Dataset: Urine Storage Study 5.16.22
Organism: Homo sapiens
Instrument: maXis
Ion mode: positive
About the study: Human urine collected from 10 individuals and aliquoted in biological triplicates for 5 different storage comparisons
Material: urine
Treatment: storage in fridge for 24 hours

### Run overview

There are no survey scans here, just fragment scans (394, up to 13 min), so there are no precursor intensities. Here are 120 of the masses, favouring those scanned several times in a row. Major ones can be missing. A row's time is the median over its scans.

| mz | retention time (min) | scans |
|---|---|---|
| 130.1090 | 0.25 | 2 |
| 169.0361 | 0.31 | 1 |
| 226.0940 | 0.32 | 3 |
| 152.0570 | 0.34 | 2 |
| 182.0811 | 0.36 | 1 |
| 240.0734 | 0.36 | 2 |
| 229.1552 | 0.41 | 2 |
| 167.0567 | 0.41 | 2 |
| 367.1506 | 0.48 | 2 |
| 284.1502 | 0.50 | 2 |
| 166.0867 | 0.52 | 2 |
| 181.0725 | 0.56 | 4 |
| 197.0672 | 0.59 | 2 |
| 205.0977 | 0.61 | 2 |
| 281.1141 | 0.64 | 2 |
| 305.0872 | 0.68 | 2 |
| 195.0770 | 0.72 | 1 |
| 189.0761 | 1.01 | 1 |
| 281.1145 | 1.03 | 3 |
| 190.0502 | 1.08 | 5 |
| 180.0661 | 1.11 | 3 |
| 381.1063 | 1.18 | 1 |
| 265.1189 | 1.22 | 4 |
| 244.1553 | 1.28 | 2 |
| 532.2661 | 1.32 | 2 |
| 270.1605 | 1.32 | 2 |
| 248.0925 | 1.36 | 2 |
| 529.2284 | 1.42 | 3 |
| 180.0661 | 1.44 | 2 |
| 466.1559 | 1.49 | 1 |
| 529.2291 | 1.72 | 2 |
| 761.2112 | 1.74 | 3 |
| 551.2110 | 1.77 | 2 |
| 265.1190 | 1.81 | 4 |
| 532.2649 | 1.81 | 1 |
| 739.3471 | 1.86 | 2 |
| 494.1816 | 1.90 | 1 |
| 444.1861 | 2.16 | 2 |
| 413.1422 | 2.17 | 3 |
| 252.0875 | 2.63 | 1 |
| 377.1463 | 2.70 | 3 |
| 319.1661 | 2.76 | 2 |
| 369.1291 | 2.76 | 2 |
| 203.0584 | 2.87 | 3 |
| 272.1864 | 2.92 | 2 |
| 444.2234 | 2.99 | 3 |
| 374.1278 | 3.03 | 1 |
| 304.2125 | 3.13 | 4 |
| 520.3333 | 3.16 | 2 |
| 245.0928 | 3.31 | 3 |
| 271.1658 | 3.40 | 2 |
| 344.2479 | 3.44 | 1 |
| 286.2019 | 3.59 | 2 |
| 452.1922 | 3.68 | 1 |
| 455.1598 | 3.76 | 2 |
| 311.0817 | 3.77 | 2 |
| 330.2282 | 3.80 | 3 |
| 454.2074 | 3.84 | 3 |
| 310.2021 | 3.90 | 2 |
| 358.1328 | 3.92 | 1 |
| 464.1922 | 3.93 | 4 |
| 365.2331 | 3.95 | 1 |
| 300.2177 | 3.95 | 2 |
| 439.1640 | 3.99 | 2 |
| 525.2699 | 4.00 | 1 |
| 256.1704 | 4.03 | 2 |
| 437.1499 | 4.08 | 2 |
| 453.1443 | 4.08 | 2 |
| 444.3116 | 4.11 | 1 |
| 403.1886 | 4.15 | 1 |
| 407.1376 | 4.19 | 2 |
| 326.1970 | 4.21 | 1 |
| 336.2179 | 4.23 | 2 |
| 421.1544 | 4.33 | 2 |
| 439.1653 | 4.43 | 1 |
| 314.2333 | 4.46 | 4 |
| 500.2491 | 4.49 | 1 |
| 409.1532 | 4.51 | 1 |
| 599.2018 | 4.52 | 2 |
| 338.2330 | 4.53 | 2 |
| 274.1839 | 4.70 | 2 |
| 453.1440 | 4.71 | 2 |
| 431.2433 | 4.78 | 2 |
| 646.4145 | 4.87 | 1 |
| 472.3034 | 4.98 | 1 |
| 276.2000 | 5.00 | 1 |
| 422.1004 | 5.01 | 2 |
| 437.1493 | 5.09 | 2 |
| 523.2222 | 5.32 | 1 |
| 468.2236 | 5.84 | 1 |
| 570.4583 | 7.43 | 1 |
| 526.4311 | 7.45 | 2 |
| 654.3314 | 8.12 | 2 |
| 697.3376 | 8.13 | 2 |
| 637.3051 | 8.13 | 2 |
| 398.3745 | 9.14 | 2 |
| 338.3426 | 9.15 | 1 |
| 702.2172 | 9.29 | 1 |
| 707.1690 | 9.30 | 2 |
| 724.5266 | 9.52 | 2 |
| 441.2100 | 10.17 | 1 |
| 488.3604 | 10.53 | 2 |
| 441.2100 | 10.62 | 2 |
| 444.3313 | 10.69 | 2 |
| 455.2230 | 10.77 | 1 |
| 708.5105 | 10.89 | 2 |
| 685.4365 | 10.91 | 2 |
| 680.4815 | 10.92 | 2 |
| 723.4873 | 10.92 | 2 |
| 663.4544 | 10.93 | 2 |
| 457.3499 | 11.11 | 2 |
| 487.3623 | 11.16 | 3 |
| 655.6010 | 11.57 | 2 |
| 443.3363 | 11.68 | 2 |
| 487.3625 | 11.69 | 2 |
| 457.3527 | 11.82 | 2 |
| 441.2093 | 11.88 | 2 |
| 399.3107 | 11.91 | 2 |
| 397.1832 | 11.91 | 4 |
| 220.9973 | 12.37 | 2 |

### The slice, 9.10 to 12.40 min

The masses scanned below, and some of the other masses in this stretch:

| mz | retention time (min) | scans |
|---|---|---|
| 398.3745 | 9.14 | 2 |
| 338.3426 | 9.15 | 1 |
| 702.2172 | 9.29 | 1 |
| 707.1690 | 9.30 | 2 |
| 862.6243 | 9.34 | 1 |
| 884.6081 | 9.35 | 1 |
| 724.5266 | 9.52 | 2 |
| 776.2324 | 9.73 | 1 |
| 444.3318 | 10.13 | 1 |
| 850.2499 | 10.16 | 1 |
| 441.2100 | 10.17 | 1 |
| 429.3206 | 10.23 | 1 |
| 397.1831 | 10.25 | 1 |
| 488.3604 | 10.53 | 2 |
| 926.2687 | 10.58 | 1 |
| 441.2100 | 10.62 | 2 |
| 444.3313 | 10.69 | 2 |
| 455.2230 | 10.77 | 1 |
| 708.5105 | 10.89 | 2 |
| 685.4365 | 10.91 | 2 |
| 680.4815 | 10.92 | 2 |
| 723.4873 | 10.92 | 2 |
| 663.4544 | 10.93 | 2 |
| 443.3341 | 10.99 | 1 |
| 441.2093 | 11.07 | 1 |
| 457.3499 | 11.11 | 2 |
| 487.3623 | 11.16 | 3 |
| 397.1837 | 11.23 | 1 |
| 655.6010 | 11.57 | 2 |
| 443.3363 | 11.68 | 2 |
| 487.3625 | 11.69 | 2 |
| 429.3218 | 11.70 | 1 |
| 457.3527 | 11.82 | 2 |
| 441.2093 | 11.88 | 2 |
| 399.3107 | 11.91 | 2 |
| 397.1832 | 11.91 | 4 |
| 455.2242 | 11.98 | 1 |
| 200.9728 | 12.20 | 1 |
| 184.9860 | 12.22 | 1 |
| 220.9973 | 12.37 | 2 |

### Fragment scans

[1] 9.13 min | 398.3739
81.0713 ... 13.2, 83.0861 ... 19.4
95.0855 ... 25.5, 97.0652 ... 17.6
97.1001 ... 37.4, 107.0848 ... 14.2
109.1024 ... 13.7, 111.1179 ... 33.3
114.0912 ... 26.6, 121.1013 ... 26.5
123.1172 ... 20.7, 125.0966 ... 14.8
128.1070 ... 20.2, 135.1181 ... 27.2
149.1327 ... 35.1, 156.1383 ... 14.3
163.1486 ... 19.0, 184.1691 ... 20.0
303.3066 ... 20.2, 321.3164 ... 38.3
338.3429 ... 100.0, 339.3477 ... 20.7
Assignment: Low-mass fragments fit 163.1486 C12H19+, 156.1383 C9H18NO+, 149.1327 C11H17+, 128.1070 C7H14NO+, 125.0966 C8H13O+, 123.1172 C9H15+, 121.1013 C9H13+, 114.0912 C6H12NO+, 97.0652 C6H9O+, 95.0855 C7H11+, 83.0861 C6H11+.

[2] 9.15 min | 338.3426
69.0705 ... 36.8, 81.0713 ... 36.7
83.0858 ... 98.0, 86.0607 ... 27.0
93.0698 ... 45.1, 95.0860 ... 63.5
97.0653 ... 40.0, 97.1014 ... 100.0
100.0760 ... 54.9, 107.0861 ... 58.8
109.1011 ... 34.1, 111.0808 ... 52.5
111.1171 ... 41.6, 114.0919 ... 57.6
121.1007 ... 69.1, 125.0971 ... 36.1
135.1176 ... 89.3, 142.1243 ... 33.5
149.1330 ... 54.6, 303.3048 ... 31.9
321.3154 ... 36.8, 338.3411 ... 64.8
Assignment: Ion formula C22H44NO+; adduct and structure open. Likely class: Fatty Acyls.
Peak assignments:
  69.0705: C5H9+
  83.0858: C6H11+
  86.0607: C4H8NO+
  93.0698: C7H9+
  95.0860: C7H11+
  97.0653: C6H9O+
  97.1014: C7H13+
  100.0760: C5H10NO+
  107.0861: C8H11+
  109.1011: C8H13+
  111.0808: C7H11O+
  111.1171: C8H15+
  114.0919: C6H12NO+
  121.1007: C9H13+
  125.0971: C8H13O+
  135.1176: C10H15+
  149.1330: C11H17+
  303.3048: C22H39+ (loss of H2O + NH3)
  321.3154: C22H41O+ (loss of NH3)
  338.3411: C22H44NO+ precursor

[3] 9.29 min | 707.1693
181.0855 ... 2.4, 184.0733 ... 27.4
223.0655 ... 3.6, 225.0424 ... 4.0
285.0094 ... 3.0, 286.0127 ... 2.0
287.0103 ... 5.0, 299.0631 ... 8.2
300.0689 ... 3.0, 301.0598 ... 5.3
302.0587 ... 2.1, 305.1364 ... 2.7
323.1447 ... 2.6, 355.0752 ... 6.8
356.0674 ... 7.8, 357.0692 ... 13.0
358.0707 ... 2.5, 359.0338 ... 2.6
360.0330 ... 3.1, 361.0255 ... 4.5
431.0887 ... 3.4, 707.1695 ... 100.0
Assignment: Likely siloxane background ion. This scan alone may not settle the call.

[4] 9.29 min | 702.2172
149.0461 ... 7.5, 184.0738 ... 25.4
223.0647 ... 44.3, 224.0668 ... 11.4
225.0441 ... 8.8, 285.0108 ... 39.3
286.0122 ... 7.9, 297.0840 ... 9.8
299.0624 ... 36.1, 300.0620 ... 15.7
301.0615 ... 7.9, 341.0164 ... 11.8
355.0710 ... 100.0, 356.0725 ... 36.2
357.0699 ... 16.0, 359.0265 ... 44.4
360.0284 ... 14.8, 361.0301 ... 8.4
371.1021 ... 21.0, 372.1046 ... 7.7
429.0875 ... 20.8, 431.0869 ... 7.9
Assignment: Likely siloxane background ion.

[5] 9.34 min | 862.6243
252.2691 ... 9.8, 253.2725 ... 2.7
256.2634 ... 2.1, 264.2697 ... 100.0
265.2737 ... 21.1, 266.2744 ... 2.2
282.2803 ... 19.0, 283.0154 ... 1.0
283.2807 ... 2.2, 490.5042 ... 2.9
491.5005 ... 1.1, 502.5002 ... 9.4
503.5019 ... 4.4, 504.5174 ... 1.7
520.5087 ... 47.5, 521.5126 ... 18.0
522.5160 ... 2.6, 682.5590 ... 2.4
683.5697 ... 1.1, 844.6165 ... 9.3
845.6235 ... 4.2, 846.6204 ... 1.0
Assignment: Lipid Hex2Cer 18:1;O2/16:0 (C46H87NO13, [M+H]+), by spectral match. Compound class: dihexosylceramide.
Peak assignments:
  252.2691: C17H34N+
  256.2634: C16H34NO+
  264.2697: C18H34N+
  282.2803: C18H36NO+
  502.5002: C34H64NO+
  520.5087: C34H66NO2+
  844.6165: C46H86NO12+ (loss of H2O)

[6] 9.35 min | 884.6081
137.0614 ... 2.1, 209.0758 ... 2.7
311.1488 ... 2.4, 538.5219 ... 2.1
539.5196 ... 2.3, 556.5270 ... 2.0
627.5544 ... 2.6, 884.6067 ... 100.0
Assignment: Comes out with scan 5, and the two masses fit one molecule, C46H87NO13, as [M+H]+ there and [M+Na]+ here. That would make the ion C46H87NNaO13+.

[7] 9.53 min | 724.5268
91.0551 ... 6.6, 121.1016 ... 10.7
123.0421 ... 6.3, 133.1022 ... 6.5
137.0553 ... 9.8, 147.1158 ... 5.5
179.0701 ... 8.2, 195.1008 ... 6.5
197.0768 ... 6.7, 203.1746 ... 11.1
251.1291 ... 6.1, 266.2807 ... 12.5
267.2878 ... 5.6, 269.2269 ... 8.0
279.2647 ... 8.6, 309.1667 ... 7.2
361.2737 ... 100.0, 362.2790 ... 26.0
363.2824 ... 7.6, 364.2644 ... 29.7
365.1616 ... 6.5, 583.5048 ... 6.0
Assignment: Likely formula C41H74NO7P ([M+H]+, ion C41H75NO7P+). Likely class: Glycerophospholipids. This scan alone may not settle the call.
Peak assignments:
  91.0551: C7H7+
  121.1016: C9H13+
  133.1022: C10H13+
  179.0701: C10H11O3+
  251.1291: C14H19O4+
  269.2269: C20H29+
  361.2737: C23H37O3+
  364.2644: C25H34NO+

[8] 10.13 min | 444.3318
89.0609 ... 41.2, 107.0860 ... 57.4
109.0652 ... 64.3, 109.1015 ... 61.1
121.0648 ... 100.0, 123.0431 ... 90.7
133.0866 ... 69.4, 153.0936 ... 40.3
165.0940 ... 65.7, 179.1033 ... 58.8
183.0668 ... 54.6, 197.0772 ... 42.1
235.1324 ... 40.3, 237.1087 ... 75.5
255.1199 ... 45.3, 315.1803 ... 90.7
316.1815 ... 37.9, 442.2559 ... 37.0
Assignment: Ion formula C24H46NO6+; adduct and structure open. This scan alone may not settle the call.

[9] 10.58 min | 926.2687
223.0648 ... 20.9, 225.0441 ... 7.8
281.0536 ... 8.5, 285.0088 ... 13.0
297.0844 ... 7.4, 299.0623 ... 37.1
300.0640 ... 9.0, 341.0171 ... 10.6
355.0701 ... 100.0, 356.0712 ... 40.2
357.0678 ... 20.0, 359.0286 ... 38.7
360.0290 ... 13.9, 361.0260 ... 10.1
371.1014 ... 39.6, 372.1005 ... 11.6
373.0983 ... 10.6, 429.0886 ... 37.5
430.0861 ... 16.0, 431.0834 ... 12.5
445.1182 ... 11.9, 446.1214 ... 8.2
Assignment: Likely siloxane background ion.

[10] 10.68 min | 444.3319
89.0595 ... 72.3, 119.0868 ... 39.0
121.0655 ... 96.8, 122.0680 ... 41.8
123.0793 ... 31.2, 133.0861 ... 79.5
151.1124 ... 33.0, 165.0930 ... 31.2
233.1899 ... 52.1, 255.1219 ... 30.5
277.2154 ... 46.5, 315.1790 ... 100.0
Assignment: Likely formula C24H42O6 ([M+NH4]+, ion C24H46NO6+). This scan alone may not settle the call.
Peak assignments:
  119.0868: C9H11+
  121.0655: C8H9O+
  151.1124: C10H15O+
  233.1899: C16H25O+
Ranked candidates for C24H42O6 [M+NH4]+:
  CC(C)(C)CC(C)(C)c1ccc(OCCOCCOCCOCCOCCO)cc1 24%
  CCCCCCCCc1ccc(OCCOCCOCCOCCOCCO)cc1 3%
  other 73%

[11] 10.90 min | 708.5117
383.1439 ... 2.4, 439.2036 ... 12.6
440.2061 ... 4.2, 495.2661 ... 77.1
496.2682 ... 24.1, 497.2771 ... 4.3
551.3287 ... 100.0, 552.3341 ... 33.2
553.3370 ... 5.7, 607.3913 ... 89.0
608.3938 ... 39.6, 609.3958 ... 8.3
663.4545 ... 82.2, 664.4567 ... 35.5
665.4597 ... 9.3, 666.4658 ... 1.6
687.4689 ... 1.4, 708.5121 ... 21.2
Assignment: Losses from the precursor: C2H7N to 663.4545. Ranked ion formulas (unconfirmed): C46H66N3O3+ 0.16.

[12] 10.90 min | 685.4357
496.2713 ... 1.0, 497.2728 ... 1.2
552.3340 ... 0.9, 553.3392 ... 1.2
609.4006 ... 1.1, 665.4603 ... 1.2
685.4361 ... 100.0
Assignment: Tentative composition C42H63NaO4P+. Another ion of the same compound would help confirm this.

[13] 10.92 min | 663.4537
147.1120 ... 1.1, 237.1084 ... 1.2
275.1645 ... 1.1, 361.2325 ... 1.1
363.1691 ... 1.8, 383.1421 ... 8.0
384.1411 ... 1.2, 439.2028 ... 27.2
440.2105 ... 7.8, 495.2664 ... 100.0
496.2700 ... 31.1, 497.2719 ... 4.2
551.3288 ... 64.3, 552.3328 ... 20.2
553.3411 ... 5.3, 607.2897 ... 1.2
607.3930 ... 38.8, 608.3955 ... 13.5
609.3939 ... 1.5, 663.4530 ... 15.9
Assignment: [M+H]+, C42H63O4P, CC(C)(C)c1ccc(OP(=O)(Oc2ccc(C(C)(C)C)cc2C(C)(C)C)Oc2ccc(C(C)(C)C)cc2C(C)(C)C)c(C(C)(C)C)c1, Tris(2,4-di-tert-butylphenyl)phosphate [level 2]. Belongs to Organic acids and derivatives > Organic phosphoric acids and derivatives.
Peak assignments:
  383.1421: C22H24O4P+
  495.2664: C30H40O4P+
  551.3288: C34H48O4P+
  607.3930: C38H56O4P+ (loss of C4H8)
  663.4530: C42H64O4P+ precursor

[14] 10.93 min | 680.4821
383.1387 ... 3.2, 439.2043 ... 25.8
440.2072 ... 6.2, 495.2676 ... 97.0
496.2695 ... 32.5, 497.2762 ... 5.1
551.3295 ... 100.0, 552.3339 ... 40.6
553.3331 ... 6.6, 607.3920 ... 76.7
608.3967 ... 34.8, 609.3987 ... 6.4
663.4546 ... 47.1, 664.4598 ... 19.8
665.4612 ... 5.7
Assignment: Appears at about the same time as scan 13, and the two masses fit one molecule, C42H63O4P, as [M+H]+ there and [M+NH4]+ here. [M+NH4]+ of C42H63O4P, probably Tris(2,4-di-tert-butylphenyl)phosphate, CC(C)(C)c1ccc(OP(=O)(Oc2ccc(C(C)(C)C)cc2C(C)(C)C)Oc2ccc(C(C)(C)C)cc2C(C)(C)C)c(C(C)(C)C)c1. Likely class: Organic phosphoric acids and derivatives.
Peak assignments:
  439.2043: C26H32O4P+
  495.2676: C30H40O4P+
  551.3295: C34H48O4P+
  607.3920: C38H56O4P+ (loss of C4H11N)
  663.4546: C42H64O4P+ (loss of NH3)
Ranked candidates for C42H63O4P [M+NH4]+:
  Tris(2,4-di-tert-butylphenyl)phosphate, CC(C)(C)c1ccc(OP(=O)(Oc2ccc(C(C)(C)C)cc2C(C)(C)C)Oc2ccc(C(C)(C)C)cc2C(C)(C)C)c(C(C)(C)C)c1 80%
  other 20%

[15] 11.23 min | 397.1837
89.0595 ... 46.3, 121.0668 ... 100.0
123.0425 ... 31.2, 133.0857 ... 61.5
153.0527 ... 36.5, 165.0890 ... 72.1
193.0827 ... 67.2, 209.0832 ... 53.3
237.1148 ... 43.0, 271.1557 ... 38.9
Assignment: Ion formula C18H30NaO8+; adduct and structure open. This scan alone may not settle the call.

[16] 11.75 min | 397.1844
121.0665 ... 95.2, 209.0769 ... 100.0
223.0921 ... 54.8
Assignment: Ion formula C18H30NaO8+; adduct and structure open. This scan alone may not settle the call.

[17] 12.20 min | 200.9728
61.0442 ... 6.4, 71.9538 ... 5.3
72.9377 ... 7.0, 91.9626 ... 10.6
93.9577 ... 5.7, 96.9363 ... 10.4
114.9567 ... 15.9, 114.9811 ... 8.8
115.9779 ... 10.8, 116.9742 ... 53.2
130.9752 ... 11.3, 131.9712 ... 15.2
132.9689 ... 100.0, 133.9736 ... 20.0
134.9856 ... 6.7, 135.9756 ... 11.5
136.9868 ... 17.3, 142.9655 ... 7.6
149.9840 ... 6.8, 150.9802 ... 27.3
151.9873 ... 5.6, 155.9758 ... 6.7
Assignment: Likely inorganic or metal-containing ion.

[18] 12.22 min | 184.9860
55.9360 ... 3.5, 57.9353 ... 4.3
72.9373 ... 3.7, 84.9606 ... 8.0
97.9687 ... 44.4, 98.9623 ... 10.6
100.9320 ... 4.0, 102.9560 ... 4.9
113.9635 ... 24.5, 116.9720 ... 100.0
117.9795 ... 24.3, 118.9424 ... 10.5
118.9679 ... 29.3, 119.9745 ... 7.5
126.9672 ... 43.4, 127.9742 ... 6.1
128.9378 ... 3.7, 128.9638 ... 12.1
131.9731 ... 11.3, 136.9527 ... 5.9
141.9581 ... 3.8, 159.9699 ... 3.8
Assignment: Likely inorganic or metal-containing ion.

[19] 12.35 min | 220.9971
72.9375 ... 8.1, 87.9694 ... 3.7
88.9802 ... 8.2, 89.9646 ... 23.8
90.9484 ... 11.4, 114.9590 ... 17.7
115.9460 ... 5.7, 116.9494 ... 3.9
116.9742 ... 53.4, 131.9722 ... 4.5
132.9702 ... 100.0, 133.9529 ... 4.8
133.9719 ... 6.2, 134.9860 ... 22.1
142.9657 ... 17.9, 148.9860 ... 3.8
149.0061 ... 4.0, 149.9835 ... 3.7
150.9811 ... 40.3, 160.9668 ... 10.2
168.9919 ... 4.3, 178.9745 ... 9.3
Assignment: Likely inorganic or metal-containing ion.

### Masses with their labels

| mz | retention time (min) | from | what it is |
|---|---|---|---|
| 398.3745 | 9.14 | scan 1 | unknown |
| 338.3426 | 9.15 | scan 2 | C22H44NO+ |
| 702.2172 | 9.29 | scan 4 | probably a siloxane background ion |
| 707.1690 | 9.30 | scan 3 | probably a siloxane background ion |
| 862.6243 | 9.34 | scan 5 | putatively Hex2Cer 18:1;O2/16:0, C46H87NO13 [M+H]+ |
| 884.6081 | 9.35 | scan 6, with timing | probably [M+Na]+ of the molecule that gives 862.6243 (putatively Hex2Cer 18:1;O2/16:0) |
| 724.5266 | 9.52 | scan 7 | probably C41H74NO7P [M+H]+ |
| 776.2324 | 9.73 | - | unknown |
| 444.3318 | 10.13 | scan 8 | probably C24H46NO6+ |
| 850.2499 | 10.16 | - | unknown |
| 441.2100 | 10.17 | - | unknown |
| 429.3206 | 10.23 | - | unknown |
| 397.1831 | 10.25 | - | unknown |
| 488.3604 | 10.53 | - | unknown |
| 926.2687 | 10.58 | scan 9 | probably a siloxane background ion |
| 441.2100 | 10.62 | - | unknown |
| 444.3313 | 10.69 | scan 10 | probably C24H42O6 [M+NH4]+ |
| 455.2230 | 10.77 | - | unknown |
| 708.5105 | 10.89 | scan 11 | unknown |
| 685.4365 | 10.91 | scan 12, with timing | probably [M+Na]+ of the molecule that gives 663.4544 (putatively Tris(2,4-di-tert-butylphenyl)phosphate), usually a lab contaminant |
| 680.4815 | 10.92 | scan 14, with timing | probably [M+NH4]+ of the molecule that gives 663.4544 (putatively Tris(2,4-di-tert-butylphenyl)phosphate), usually a lab contaminant |
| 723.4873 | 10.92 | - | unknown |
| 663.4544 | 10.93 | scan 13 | putatively Tris(2,4-di-tert-butylphenyl)phosphate, C42H63O4P [M+H]+, usually a lab contaminant |
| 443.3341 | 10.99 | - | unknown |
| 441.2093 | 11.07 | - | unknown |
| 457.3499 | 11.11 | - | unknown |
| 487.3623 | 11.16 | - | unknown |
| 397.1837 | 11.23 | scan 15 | probably C18H30NaO8+ |
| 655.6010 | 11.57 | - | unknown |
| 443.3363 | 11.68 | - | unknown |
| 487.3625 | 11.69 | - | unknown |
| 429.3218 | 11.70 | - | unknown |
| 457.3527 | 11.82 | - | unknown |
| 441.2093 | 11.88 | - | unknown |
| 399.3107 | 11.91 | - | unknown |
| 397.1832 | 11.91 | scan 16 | probably C18H30NaO8+ |
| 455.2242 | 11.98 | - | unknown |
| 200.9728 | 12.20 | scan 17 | probably an inorganic or metal-containing ion |
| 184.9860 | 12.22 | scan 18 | probably an inorganic or metal-containing ion |
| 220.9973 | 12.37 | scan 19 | probably an inorganic or metal-containing ion |

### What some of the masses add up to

- At 9.34 min, 2 masses probably come from one molecule, putatively Hex2Cer 18:1;O2/16:0 (C46H87NO13): 862.6243 [M+H]+ and 884.6081 [M+Na]+.
- At 10.93 min, 3 masses probably come from one molecule, putatively Tris(2,4-di-tert-butylphenyl)phosphate (C42H63O4P), usually a lab contaminant: 663.4544 [M+H]+, 685.4365 [M+Na]+ and 680.4815 [M+NH4]+.